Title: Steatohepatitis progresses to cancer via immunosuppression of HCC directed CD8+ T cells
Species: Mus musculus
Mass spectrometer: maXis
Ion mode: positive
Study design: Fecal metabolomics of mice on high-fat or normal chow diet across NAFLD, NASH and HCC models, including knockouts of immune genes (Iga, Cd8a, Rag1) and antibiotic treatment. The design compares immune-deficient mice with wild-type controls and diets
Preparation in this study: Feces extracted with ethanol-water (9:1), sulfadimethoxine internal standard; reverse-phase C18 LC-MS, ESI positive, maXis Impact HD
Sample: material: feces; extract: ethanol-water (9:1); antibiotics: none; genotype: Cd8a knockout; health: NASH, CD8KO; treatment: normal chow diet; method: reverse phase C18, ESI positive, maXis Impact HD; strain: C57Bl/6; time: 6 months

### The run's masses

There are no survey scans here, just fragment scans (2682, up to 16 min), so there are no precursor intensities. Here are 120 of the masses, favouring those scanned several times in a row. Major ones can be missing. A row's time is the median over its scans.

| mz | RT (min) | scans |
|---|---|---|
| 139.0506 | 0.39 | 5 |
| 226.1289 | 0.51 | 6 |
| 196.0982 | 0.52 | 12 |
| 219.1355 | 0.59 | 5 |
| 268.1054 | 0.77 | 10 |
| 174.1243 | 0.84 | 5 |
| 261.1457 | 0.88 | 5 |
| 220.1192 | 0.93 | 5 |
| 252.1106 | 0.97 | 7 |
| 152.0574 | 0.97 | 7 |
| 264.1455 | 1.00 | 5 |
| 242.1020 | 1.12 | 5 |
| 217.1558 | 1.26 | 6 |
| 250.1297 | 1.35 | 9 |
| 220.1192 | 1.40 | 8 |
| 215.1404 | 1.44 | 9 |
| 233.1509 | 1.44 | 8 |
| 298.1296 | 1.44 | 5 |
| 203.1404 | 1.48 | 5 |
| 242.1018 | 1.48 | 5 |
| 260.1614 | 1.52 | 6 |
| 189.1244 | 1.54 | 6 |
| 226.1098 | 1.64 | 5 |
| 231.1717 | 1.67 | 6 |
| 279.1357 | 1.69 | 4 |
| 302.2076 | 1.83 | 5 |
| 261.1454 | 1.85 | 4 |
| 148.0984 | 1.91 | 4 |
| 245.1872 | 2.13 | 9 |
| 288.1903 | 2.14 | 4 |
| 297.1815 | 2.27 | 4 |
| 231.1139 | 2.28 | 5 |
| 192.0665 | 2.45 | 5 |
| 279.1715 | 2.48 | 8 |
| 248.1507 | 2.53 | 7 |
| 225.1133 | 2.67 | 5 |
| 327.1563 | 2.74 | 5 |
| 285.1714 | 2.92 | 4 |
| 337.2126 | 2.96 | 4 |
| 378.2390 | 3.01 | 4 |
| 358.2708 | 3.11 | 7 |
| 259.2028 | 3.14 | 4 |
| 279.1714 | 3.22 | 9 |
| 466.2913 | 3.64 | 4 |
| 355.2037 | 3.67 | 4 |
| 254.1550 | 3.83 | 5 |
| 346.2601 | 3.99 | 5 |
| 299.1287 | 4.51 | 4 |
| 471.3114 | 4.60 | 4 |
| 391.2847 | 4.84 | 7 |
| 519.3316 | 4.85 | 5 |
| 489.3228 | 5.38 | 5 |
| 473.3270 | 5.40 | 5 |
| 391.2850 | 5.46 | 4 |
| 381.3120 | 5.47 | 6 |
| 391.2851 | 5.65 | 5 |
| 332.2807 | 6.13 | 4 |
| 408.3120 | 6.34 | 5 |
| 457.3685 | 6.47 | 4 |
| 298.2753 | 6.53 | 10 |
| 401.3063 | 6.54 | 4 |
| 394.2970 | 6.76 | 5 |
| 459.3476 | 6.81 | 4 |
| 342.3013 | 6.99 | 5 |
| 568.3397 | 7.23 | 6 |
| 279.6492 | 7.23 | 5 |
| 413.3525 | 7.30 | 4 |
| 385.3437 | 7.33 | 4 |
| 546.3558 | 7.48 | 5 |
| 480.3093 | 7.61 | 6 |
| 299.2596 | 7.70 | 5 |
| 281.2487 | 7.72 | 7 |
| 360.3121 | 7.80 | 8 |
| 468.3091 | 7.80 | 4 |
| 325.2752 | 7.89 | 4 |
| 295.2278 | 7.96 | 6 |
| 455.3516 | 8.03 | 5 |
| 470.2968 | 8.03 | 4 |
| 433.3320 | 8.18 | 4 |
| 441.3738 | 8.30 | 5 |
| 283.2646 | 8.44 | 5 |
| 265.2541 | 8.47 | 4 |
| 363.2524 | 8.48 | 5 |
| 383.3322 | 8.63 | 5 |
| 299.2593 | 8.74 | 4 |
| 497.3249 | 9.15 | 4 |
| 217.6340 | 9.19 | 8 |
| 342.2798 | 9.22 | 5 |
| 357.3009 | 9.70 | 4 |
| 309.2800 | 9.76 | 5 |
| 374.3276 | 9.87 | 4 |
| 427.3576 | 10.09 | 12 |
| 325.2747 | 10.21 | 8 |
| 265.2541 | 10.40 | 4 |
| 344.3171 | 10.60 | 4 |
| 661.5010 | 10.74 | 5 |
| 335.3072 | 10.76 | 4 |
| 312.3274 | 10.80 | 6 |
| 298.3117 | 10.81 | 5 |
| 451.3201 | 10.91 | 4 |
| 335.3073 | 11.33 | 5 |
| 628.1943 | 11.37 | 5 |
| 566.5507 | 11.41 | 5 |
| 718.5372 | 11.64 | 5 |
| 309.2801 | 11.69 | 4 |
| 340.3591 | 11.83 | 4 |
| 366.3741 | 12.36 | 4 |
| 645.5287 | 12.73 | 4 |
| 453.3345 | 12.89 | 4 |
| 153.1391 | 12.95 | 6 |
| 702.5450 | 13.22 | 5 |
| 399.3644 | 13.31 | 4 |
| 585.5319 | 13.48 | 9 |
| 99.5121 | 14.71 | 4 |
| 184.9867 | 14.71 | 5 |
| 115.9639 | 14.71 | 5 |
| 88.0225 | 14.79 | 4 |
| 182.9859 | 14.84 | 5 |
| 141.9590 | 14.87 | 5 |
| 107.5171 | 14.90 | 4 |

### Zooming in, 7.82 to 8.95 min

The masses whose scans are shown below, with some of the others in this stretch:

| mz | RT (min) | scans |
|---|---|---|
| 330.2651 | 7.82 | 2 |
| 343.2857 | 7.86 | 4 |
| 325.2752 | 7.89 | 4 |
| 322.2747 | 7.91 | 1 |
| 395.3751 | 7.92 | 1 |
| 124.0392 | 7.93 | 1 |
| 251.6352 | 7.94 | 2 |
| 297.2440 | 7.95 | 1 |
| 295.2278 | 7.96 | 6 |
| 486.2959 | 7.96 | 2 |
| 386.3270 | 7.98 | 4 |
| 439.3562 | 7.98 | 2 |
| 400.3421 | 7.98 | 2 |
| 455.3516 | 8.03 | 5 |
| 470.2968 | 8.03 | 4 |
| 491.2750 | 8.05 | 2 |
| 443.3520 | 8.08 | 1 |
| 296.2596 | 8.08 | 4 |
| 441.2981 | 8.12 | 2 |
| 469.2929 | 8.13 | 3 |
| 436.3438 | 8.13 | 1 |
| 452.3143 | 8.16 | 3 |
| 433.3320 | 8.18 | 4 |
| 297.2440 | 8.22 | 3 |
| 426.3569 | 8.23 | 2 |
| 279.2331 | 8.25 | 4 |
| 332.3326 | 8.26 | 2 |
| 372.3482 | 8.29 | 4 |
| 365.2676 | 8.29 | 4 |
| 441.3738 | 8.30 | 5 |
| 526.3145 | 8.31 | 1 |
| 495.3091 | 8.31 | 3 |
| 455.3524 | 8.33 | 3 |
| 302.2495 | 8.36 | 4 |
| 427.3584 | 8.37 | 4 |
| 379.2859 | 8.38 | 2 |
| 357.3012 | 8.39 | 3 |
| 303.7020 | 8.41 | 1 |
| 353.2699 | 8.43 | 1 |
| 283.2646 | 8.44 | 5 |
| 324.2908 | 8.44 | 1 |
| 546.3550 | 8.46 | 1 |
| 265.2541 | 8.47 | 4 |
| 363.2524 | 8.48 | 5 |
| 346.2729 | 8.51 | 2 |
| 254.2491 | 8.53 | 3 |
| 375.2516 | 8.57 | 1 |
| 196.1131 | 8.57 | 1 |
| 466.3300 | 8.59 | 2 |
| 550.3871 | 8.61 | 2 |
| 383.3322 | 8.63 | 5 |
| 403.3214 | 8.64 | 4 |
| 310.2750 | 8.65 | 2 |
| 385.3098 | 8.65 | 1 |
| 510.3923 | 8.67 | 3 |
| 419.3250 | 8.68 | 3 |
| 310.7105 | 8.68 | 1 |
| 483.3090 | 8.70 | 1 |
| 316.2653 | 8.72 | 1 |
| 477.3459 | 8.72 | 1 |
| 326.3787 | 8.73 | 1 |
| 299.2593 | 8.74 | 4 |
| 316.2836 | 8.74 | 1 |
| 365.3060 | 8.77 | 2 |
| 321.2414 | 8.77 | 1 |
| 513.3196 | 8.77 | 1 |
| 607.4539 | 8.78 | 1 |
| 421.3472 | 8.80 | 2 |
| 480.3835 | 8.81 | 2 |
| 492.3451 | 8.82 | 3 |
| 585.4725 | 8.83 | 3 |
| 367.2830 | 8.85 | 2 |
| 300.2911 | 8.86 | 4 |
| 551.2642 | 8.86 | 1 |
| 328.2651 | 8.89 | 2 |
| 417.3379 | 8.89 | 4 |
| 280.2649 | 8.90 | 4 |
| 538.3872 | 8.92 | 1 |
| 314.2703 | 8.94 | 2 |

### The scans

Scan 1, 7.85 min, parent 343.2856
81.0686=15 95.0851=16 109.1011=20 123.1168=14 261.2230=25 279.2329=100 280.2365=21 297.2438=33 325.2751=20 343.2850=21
Ion formula C20H39O4+; adduct and structure open.
Fragment ions:
95.0851: C7H11+
109.1011: C8H13+
123.1168: C9H15+
261.2230: C18H29O+
279.2329: C18H31O2+
297.2438: C18H33O3+ (C2H6O lost)
325.2751: C20H37O3+ (H2O lost)
343.2850: precursor

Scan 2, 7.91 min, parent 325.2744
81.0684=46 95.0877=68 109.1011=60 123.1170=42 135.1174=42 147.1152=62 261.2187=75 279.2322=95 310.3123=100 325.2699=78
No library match. No confident formula. Precursor loses C2H6O to 279.2322. By mass alone: 135.1174 C10H15+, 123.1170 C9H15+, 109.1011 C8H13+.

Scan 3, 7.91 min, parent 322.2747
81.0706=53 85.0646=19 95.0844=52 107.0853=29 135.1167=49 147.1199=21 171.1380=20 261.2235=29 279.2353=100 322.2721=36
Ion formula C20H36NO2+; adduct and structure open.

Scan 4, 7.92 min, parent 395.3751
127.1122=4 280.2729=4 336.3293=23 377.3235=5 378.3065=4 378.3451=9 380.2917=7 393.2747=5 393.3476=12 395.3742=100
Ion formula probably C23H47N4O+.

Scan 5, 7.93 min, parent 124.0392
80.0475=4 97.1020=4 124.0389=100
Ion formula C6H6NO2+; adduct and structure open. This scan alone may not settle the call.

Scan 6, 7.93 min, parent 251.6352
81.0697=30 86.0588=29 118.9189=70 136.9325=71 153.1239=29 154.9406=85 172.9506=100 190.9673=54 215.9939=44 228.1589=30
Likely inorganic or metal-containing ion. This scan alone may not settle the call.

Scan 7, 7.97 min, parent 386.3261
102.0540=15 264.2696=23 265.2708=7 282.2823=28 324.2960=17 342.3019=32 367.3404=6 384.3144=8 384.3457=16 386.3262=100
Ion formula probably C22H44NO4+.

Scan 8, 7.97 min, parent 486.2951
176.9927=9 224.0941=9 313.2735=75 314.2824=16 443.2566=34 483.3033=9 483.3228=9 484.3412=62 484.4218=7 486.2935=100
Tentatively the lipid LPE O-18:2 (C23H46NO6P, [M+Na]+). This scan alone may not settle the call.
Fragment ions:
176.9927: C3H7NaO5P+
313.2735: C19H37O3+
443.2566: C21H41NaO6P+ (C2H5N lost)
486.2935: precursor

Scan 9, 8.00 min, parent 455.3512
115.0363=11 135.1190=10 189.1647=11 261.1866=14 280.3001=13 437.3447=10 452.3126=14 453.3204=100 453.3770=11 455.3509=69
Ion formula probably C30H47O3+. Some main peaks are unassigned, so the spectrum may be mixed.

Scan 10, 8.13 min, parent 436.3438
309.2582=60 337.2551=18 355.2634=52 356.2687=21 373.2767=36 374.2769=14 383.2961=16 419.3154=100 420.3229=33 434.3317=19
Ion C26H46NO4+, likely [M+NH4]+ of C26H42O4; structure open. Likely class: Steroids and steroid derivatives.
Candidates for C26H42O4 [M+NH4]+, with the chance of each:
CCOC(=O)CCC(C)C1CCC2C3CCC4CC(O)CCC4(C)C3CC(=O)C12C (in silico), p=0.10
something else, p=0.90
Fragment ions:
309.2582: C23H33+
337.2551: C24H33O+
355.2634: C24H35O2+
373.2767: C24H37O3+
383.2961: C26H39O2+ (2 H2O + NH3 lost)
419.3154: C26H43O4+ (NH3 lost)

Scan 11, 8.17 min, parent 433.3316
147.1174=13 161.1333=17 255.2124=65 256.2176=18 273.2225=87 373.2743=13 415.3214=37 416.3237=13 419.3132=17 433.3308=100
Ion formula C27H45O4+; adduct and structure open.
Fragment ions:
147.1174: C11H15+
161.1333: C12H17+
255.2124: C19H27+
273.2225: C19H29O+
373.2743: C24H37O3+ (C3H8O lost)
415.3214: C27H43O3+ (H2O lost)
419.3132: C26H43O4+ (CH2 lost)
433.3308: precursor

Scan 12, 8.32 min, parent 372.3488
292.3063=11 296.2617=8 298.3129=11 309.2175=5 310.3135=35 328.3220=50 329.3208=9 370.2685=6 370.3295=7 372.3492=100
Ion formula C22H46NO3+; adduct and structure open.
Fragment ions:
298.3129: C19H40NO+ (C3H6O2 lost)
310.3135: C20H40NO+ (C2H6O2 lost)
328.3220: C20H42NO2+ (C2H4O lost)
372.3492: precursor

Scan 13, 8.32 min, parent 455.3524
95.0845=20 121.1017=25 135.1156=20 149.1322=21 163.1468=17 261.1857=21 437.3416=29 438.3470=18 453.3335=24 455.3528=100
Ion formula C30H47O3+; adduct and structure open.
Fragment ions:
95.0845: C7H11+
121.1017: C9H13+
149.1322: C11H17+
261.1857: C17H25O2+
437.3416: C30H45O2+ (H2O lost)
455.3528: precursor

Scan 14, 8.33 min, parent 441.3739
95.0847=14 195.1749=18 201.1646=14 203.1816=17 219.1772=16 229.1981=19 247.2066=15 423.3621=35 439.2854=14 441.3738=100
Ion formula C30H49O2+; adduct and structure open.
Fragment ions:
95.0847: C7H11+
195.1749: C13H23O+
201.1646: C15H21+
203.1816: C15H23+
247.2066: C17H27O+
423.3621: C30H47O+ (H2O lost)
441.3738: precursor

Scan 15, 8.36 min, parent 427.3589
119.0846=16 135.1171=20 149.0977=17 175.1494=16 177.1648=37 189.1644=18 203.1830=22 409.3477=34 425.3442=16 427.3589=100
Ion formula C29H47O2+; adduct and structure open.
Fragment ions:
119.0846: C9H11+
135.1171: C10H15+
149.0977: C10H13O+
175.1494: C13H19+
177.1648: C13H21+
189.1644: C14H21+
409.3477: C29H45O+ (H2O lost)
427.3589: precursor

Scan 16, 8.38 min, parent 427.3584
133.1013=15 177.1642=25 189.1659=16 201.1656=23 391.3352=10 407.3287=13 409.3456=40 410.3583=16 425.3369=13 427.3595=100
Ion formula C29H47O2+; adduct and structure open.
Fragment ions:
133.1013: C10H13+
177.1642: C13H21+
201.1656: C15H21+
391.3352: C29H43+ (2 H2O lost)
409.3456: C29H45O+ (H2O lost)
427.3595: precursor

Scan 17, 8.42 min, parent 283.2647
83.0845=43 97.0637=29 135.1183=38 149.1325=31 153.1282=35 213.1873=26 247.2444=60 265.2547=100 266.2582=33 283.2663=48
Ion formula C18H35O2+; adduct and structure open. Possibly formed in the source.
Fragment ions:
83.0845: C6H11+
97.0637: C6H9O+
135.1183: C10H15+
149.1325: C11H17+
153.1282: C10H17O+
247.2444: C18H31+ (2 H2O lost)
265.2547: C18H33O+ (H2O lost)
283.2663: precursor

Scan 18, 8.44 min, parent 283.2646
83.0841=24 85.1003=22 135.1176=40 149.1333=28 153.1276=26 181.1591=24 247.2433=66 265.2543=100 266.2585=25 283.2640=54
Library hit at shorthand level: FA 18:1 | C18H34O2 | [M+H]+. Double-bond position and branching are not determined.
Fragment ions:
135.1176: C10H15+
149.1333: C11H17+
153.1276: C10H17O+
181.1591: C12H21O+
247.2433: C18H31+ (2 H2O lost)
265.2543: C18H33O+ (H2O lost)
283.2640: precursor

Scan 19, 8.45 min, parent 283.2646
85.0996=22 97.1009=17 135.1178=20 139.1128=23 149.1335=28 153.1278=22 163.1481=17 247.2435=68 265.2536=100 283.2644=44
Ion formula C18H35O2+; adduct and structure open. Possibly formed in the source.
Fragment ions:
97.1009: C7H13+
135.1178: C10H15+
139.1128: C9H15O+
149.1335: C11H17+
153.1278: C10H17O+
247.2435: C18H31+ (2 H2O lost)
265.2536: C18H33O+ (H2O lost)
283.2644: precursor

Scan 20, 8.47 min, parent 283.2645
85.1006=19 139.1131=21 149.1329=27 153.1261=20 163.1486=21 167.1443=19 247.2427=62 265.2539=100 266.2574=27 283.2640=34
Ion formula C18H35O2+; adduct and structure open. Possibly formed in the source.
Fragment ions:
85.1006: C6H13+
139.1131: C9H15O+
149.1329: C11H17+
167.1443: C11H19O+
247.2427: C18H31+ (2 H2O lost)
265.2539: C18H33O+ (H2O lost)
283.2640: precursor

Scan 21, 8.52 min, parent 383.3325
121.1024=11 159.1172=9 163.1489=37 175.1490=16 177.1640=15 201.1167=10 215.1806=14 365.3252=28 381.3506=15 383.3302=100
Ion formula C27H43O+; adduct and structure open.
Fragment ions:
121.1024: C9H13+
159.1172: C12H15+
163.1489: C12H19+
175.1490: C13H19+
177.1640: C13H21+
215.1806: C16H23+
383.3302: precursor

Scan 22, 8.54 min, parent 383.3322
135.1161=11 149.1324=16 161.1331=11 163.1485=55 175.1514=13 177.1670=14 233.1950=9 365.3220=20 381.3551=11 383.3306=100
Ion formula C27H43O+; adduct and structure open.
Fragment ions:
135.1161: C10H15+
149.1324: C11H17+
161.1331: C12H17+
163.1485: C12H19+
365.3220: C27H41+ (H2O lost)
383.3306: precursor

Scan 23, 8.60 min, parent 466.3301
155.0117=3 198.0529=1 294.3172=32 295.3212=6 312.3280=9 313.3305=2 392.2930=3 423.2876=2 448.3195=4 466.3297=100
Ion C23H49NO6P+, likely [M+H]+ of C23H48NO6P; structure open.
Candidates for C23H48NO6P [M+H]+, with the chance of each:
CCCCCCCCC=CCCCCCCCCNCCOP(=O)(O)OCC(O)CO (in silico), p=0.09
something else, p=0.91
Fragment ions:
155.0117: C3H8O5P+
198.0529: C5H13NO5P+
294.3172: C20H40N+
312.3280: C20H42NO+
392.2930: C20H43NO4P+ (C3H6O2 lost)
423.2876: C21H44O6P+ (C2H5N lost)
448.3195: C23H47NO5P+ (H2O lost)
466.3297: precursor

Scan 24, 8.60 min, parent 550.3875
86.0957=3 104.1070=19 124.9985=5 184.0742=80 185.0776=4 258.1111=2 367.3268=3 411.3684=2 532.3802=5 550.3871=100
LPC 20:1, C28H56NO7P, [M+H]+; lysophosphatidylcholine by its class-specific fragments.
Fragment ions:
86.0957: C5H12N+
104.1070: C5H14NO+
184.0742: C5H15NO4P+
532.3802: C28H55NO6P+ (H2O lost)
550.3871: precursor

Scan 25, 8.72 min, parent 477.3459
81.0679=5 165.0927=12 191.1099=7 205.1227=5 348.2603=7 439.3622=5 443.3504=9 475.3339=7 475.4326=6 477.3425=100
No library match. No confident formula.

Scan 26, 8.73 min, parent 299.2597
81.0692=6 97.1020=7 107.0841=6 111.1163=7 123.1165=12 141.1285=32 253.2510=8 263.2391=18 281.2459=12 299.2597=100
Ion formula C18H35O3+; adduct and structure open.
Fragment ions:
81.0692: C6H9+
97.1020: C7H13+
111.1163: C8H15+
123.1165: C9H15+
141.1285: C9H17O+
253.2510: C17H33O+ (CH2O2 lost)
263.2391: C18H31O+ (2 H2O lost)
281.2459: C18H33O2+ (H2O lost)
299.2597: precursor

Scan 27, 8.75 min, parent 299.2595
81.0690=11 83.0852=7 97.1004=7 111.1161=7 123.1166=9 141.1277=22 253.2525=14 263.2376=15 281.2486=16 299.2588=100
Ion formula C18H35O3+; adduct and structure open.
Fragment ions:
81.0690: C6H9+
83.0852: C6H11+
97.1004: C7H13+
111.1161: C8H15+
123.1166: C9H15+
141.1277: C9H17O+
253.2525: C17H33O+ (CH2O2 lost)
263.2376: C18H31O+ (2 H2O lost)
281.2486: C18H33O2+ (H2O lost)
299.2588: precursor

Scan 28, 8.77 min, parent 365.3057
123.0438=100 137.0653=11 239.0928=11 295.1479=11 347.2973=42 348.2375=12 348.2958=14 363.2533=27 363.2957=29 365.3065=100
Ion formula probably C23H41O3+.
Candidates for C23H40O3 [M+H]+, with the chance of each:
Hansfordiol A, CC(O)CCCCCCCCCCCCCCCc1cc(O)cc(O)c1, p=0.05
5-[(2R)-2-hydroxyheptadecyl]benzene-1,3-diol, CCCCCCCCCCCCCCCC(O)Cc1cc(O)cc(O)c1, p=0.04
Isomahubannolide-23, C=C1OC(=O)C(=CCCCCCCCCCCCCCCCCC)C1O, p=0.03
something else, p=0.88
Fragment ions:
123.0438: C7H7O2+
347.2973: C23H39O2+ (H2O lost)
365.3065: precursor

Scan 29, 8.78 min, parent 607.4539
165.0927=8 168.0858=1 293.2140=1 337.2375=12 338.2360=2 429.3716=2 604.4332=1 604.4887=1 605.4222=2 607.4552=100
Ion formula probably C34H64NaO7+.
Fragment ions:
165.0927: C10H13O2+
293.2140: C18H29O3+
429.3716: C27H50NaO2+
607.4552: precursor

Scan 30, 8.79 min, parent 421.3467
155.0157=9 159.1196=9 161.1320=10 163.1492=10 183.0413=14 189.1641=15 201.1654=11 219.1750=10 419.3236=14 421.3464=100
Ion formula C30H45O+; adduct and structure open. This scan alone may not settle the call.

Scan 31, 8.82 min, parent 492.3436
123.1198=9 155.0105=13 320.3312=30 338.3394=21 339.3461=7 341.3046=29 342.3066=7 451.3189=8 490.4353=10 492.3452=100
Ion formula probably C25H51NO6P+. This scan alone may not settle the call.
Fragment ions:
155.0105: C3H8O5P+
320.3312: C22H42N+
341.3046: C21H41O3+
451.3189: C23H48O6P+ (C2H3N lost)
492.3452: precursor

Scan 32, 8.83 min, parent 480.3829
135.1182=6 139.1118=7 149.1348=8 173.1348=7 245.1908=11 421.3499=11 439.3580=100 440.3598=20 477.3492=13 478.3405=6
Ion formula probably C32H50NO2+. Another ion of the same compound would help confirm this.
Fragment ions:
135.1182: C10H15+
139.1118: C9H15O+
245.1908: C17H25O+
421.3499: C30H45O+ (C2H5NO lost)
439.3580: C30H47O2+ (C2H3N lost)

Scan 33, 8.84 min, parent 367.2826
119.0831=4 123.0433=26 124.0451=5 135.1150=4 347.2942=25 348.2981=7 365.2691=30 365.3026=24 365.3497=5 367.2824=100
Ion formula probably C20H40NaO4+.

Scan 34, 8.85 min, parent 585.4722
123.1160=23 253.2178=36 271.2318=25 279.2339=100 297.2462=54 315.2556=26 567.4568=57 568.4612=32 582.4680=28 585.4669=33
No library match. No confident formula.

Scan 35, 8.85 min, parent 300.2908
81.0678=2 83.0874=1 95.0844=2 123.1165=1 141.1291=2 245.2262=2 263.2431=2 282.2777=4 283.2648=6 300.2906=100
Tentatively Palmitoylethanolamide, CCCCCCCCCCCCCCCC(=O)NCCO or a related isomer (C18H37NO2, [M+H]+).
Candidates for C18H37NO2 [M+H]+, with the chance of each:
Palmitoylethanolamide, CCCCCCCCCCCCCCCC(=O)NCCO, p=0.29
something else, p=0.71
Fragment ions:
95.0844: C7H11+
123.1165: C9H15+
282.2777: C18H36NO+ (H2O lost)
283.2648: C18H35O2+ (NH3 lost)
300.2906: precursor

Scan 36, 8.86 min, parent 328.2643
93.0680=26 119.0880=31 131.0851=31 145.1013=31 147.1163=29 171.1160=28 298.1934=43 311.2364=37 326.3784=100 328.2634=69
Ion formula probably C22H34NO+. Some main peaks are unassigned, so the spectrum may be mixed.

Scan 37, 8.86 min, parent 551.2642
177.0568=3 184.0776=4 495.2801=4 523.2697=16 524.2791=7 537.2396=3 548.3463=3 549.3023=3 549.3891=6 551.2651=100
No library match. No confident formula. Precursor loses CO to 523.2697.

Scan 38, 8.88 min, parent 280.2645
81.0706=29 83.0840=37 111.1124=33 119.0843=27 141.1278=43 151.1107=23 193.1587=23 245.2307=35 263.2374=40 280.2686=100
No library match. No confident formula. Precursor loses NH3 to 263.2374. By mass alone: 81.0706 C6H9+.

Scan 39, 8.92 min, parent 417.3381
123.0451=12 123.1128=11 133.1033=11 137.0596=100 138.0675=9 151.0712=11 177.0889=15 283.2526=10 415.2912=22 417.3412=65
Ion formula C27H45O3+; adduct and structure open.
Candidates for C27H46O4 [M+H-H2O]+, with the chance of each:
[16]-Gingerol, CCCCCCCCCCCCCCCC(O)CC(=O)CCc1ccc(O)c(OC)c1, p=0.14
something else, p=0.86
Fragment ions:
123.0451: C7H7O2+
137.0596: C8H9O2+
417.3412: precursor

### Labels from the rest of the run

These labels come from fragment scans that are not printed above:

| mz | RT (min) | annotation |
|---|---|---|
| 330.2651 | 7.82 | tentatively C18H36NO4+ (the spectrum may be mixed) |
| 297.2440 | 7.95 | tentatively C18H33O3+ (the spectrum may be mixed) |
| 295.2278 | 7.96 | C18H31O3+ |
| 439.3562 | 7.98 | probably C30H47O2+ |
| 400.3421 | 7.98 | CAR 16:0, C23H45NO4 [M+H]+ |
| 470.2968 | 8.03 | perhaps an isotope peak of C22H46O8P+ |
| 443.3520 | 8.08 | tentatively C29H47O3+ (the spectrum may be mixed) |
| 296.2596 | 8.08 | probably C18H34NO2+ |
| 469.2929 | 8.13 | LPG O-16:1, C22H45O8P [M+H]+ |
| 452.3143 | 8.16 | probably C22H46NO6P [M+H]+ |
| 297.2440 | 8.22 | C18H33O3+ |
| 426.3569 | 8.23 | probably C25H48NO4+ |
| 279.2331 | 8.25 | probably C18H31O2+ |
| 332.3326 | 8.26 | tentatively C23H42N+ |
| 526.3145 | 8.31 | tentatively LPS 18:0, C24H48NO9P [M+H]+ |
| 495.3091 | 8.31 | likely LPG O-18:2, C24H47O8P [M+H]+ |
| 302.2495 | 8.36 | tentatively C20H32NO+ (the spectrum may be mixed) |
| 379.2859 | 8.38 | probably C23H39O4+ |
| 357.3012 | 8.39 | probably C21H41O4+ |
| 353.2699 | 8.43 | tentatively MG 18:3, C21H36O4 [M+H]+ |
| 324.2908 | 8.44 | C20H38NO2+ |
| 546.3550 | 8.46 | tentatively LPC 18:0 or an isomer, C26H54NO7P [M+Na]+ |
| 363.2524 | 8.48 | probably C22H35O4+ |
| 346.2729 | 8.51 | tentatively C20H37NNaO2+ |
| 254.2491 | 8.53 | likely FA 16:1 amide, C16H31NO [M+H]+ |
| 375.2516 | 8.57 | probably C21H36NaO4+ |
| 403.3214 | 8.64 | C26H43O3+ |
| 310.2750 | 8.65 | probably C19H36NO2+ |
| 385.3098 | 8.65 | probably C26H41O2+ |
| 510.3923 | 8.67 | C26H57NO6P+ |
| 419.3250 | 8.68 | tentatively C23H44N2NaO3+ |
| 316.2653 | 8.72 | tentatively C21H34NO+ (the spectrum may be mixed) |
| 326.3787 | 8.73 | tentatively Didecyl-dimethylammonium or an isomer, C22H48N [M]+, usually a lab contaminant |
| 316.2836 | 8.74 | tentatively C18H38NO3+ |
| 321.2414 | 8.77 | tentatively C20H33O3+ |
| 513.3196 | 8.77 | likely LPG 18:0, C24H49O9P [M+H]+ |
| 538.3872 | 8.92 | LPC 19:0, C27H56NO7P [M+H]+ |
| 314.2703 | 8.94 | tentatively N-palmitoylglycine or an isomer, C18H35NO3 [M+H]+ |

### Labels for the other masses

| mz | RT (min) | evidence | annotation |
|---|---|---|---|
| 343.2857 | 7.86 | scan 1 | C20H39O4+ |
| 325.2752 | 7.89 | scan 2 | unassigned |
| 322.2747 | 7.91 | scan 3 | probably C20H36NO2+ |
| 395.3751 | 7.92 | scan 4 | tentatively C23H47N4O+ |
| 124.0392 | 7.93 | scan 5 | probably C6H6NO2+ |
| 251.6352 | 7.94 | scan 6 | probably an inorganic or metal-containing ion |
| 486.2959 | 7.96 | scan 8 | tentatively LPE O-18:2, C23H46NO6P [M+Na]+ |
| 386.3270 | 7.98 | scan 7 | tentatively C22H44NO4+ |
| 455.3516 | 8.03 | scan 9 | tentatively C30H47O3+ (the spectrum may be mixed) |
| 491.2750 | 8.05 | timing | probably [M+Na]+ of the molecule that gives 469.2929 (LPG O-16:1) |
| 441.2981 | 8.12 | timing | probably [M+Na]+ of the molecule that gives 436.3438 (C26H42O4) |
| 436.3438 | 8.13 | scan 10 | probably C26H42O4 [M+NH4]+ |
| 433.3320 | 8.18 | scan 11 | C27H45O4+ |
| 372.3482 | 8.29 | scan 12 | C22H46NO3+ |
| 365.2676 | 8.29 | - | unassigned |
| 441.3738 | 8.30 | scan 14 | C30H49O2+ |
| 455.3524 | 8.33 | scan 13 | C30H47O3+ |
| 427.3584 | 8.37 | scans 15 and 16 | C29H47O2+ |
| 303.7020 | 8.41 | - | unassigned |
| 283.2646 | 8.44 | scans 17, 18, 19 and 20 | putatively FA 18:1, C18H34O2 [M+H]+ |
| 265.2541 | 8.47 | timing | probably [M+H-H2O]+ of the molecule that gives 283.2646 (putatively FA 18:1) |
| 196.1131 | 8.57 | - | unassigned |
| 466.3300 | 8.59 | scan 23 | probably C23H48NO6P [M+H]+ |
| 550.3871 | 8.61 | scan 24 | LPC 20:1, C28H56NO7P [M+H]+ |
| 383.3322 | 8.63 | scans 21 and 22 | C27H43O+ |
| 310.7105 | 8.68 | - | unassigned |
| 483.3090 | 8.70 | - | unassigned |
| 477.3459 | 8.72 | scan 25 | unassigned |
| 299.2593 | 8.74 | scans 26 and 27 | C18H35O3+ |
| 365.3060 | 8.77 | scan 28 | tentatively C23H41O3+ |
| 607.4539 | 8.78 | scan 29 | tentatively C34H64NaO7+ |
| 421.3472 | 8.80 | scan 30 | probably C30H45O+ |
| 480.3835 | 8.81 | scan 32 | tentatively C32H50NO2+ |
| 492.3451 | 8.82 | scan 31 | tentatively C25H51NO6P+ |
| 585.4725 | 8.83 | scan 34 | unassigned |
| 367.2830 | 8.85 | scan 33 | tentatively C20H40NaO4+ |
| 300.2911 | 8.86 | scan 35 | tentatively Palmitoylethanolamide or an isomer, C18H37NO2 [M+H]+ |
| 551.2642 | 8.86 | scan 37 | unassigned |
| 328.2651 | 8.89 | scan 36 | tentatively C22H34NO+ (the spectrum may be mixed) |
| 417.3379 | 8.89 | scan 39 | C27H45O3+ |
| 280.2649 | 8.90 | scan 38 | unassigned |

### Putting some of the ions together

- At 8.13 min, 2 masses probably come from one molecule, LPG O-16:1 (C22H45O8P): 469.2929 [M+H]+ and 491.2750 [M+Na]+.
- At 8.13 min, 2 masses probably come from one molecule, C26H42O4: 436.3438 [M+NH4]+ and 441.2981 [M+Na]+.
- At 8.44 min, 2 masses probably come from one molecule, putatively FA 18:1 (C18H34O2): 283.2646 [M+H]+ and 265.2541 [M+H-H2O]+.